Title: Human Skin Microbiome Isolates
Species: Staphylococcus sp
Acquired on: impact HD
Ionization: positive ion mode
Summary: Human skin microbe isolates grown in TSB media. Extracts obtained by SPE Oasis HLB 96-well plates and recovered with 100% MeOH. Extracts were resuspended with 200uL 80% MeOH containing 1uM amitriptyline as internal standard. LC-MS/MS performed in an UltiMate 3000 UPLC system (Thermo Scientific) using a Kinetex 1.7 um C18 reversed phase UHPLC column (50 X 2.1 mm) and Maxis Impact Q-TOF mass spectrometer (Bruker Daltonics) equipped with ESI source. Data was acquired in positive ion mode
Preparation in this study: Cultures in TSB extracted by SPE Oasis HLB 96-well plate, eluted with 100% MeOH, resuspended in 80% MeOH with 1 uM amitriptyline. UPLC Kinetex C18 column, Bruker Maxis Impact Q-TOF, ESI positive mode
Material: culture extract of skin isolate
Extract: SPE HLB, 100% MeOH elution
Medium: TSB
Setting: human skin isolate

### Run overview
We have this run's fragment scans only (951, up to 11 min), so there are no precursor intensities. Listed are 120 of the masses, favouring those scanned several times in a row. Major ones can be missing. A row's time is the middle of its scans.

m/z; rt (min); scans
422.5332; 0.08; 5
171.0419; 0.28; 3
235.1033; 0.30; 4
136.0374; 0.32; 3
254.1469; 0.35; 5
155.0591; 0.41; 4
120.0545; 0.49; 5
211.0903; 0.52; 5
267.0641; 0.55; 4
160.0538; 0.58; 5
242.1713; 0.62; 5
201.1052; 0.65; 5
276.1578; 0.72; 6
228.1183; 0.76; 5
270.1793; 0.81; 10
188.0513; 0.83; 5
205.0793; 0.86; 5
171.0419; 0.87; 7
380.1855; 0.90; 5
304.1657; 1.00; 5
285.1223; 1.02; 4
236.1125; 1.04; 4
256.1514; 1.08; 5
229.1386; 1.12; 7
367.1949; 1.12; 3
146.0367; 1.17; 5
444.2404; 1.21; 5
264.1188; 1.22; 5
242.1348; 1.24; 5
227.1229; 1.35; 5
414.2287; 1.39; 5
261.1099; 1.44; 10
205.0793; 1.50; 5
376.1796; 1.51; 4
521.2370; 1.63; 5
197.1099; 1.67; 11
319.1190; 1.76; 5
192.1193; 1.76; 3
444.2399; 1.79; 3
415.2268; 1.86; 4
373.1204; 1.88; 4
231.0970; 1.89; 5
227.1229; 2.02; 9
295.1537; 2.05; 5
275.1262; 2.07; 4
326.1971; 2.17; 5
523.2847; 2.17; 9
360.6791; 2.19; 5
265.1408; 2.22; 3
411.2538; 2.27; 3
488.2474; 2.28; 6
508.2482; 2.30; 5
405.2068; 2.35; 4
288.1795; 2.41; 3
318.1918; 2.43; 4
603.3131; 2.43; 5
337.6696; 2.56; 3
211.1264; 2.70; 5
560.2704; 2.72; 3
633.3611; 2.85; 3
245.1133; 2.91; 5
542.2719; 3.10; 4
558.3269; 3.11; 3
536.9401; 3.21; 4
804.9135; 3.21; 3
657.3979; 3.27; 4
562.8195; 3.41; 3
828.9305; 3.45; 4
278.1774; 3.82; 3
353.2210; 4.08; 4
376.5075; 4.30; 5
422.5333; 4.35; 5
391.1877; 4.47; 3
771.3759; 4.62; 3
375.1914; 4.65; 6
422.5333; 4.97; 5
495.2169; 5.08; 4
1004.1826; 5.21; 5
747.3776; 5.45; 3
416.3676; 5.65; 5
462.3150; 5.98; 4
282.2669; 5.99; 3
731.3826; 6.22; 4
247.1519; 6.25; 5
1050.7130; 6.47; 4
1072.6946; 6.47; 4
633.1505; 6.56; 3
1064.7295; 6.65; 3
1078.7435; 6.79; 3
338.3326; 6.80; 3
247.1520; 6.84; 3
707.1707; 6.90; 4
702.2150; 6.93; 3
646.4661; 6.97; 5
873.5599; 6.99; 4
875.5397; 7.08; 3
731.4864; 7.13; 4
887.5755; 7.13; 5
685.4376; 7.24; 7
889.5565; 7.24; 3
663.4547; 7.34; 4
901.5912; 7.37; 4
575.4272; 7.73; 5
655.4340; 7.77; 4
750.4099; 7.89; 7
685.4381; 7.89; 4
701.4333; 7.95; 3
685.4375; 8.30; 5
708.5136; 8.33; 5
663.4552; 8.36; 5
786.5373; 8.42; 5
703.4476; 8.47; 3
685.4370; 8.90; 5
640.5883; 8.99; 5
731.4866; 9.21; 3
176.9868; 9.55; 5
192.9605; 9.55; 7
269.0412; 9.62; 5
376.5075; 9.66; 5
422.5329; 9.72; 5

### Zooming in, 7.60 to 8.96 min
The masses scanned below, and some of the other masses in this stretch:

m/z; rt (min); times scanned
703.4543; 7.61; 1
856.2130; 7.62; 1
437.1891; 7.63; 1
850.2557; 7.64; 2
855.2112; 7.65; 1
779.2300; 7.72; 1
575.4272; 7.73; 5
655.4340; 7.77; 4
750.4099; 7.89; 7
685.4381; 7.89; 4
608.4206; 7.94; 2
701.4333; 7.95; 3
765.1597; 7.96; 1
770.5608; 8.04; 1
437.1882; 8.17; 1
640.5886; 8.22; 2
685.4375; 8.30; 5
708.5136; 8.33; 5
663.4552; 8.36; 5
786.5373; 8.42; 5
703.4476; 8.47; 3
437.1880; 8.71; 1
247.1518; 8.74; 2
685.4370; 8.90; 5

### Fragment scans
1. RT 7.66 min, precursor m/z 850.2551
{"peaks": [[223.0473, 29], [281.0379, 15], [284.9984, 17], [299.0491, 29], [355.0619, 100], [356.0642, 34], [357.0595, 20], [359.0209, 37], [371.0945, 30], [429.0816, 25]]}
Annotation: Best ion formula, uncertain: C42H44NO18+. This ion alone may not settle the call.
Annotated peaks:
- 223.0473 C10H9NO5+•
- 357.0595 C18H13O8+
- 429.0816 C21H17O10+

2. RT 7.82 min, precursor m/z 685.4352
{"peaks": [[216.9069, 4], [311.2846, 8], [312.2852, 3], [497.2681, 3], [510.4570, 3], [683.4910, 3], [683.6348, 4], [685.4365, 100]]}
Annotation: Best ion formula, uncertain: C42H63NaO4P+. This ion alone may not settle the call.

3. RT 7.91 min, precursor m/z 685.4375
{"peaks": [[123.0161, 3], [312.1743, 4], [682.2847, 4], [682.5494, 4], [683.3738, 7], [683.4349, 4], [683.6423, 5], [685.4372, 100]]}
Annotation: The ion is C42H63NaO4P+. This ion alone may not settle the call.

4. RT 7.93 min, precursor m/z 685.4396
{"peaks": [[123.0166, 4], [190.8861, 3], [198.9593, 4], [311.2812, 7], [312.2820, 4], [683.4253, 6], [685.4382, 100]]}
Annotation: Best ion formula, uncertain: C42H63NaO4P+. This ion alone may not settle the call.

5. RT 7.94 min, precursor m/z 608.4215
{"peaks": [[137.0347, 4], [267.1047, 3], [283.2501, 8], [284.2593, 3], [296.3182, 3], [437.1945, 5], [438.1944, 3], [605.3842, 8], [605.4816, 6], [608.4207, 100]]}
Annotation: Best ion formula, uncertain: C31H64NO6P2+. A better scan would help confirm this.

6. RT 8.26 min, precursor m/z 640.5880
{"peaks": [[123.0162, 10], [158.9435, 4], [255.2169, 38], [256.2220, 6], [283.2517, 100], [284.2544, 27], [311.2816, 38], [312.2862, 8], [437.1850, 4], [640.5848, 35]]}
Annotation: Best ion formula, uncertain: C39H78NO5+.

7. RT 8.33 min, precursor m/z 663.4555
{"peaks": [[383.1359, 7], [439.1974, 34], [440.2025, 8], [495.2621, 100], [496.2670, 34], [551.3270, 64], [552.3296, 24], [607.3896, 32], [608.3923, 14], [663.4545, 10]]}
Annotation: The ion is C42H64O4P+. A better scan would help confirm this.

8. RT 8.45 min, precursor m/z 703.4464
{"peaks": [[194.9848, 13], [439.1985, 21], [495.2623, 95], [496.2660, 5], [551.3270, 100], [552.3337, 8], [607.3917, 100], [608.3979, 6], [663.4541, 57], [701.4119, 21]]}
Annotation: Best ion formula, uncertain: C42H65NaO5P+.
Annotated peaks:
- 495.2623 C28H41NaO4P+
- 607.3917 C38H56O4P+
- 663.4541 C42H64O4P+

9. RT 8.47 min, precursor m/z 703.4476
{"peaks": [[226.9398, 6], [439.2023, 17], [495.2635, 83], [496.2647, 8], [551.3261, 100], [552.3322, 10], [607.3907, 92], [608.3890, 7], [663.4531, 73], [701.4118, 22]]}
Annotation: Best ion formula, uncertain: C42H65NaO5P+.
Annotated peaks:
- 495.2635 C28H41NaO4P+
- 551.3261 C32H49NaO4P+

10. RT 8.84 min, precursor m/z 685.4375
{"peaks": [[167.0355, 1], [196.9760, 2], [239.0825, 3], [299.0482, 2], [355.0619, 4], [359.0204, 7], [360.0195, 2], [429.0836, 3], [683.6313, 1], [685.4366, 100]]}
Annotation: Best ion formula, uncertain: C42H63NaO4P+. This ion alone may not settle the call.

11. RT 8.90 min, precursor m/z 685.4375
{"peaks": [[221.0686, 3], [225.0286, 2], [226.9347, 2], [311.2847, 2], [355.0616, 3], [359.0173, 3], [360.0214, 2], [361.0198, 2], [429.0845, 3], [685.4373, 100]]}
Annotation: The ion is C42H63NaO4P+. This ion alone may not settle the call.

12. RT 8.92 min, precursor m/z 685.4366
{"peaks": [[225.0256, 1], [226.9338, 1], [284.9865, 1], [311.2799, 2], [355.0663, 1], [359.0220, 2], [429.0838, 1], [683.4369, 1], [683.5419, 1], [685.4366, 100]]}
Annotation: The ion is C42H63NaO4P+. This ion alone may not settle the call.

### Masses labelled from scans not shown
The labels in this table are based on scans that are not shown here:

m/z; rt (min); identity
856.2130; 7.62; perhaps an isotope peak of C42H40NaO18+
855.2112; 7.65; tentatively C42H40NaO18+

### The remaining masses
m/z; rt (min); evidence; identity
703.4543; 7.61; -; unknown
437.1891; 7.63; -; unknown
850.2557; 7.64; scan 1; tentatively C42H44NO18+
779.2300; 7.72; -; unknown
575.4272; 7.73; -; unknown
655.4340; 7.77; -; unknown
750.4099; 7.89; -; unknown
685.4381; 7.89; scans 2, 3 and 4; tentatively C42H63NaO4P+
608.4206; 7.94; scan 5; tentatively C31H64NO6P2+
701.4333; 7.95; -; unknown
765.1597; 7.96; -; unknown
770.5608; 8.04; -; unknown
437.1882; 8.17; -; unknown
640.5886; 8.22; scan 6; tentatively C39H78NO5+
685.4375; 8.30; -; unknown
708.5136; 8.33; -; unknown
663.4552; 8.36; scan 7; probably C42H64O4P+
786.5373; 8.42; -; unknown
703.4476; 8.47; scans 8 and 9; tentatively C42H65NaO5P+
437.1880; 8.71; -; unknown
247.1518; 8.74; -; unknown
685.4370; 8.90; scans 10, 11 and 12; tentatively C42H63NaO4P+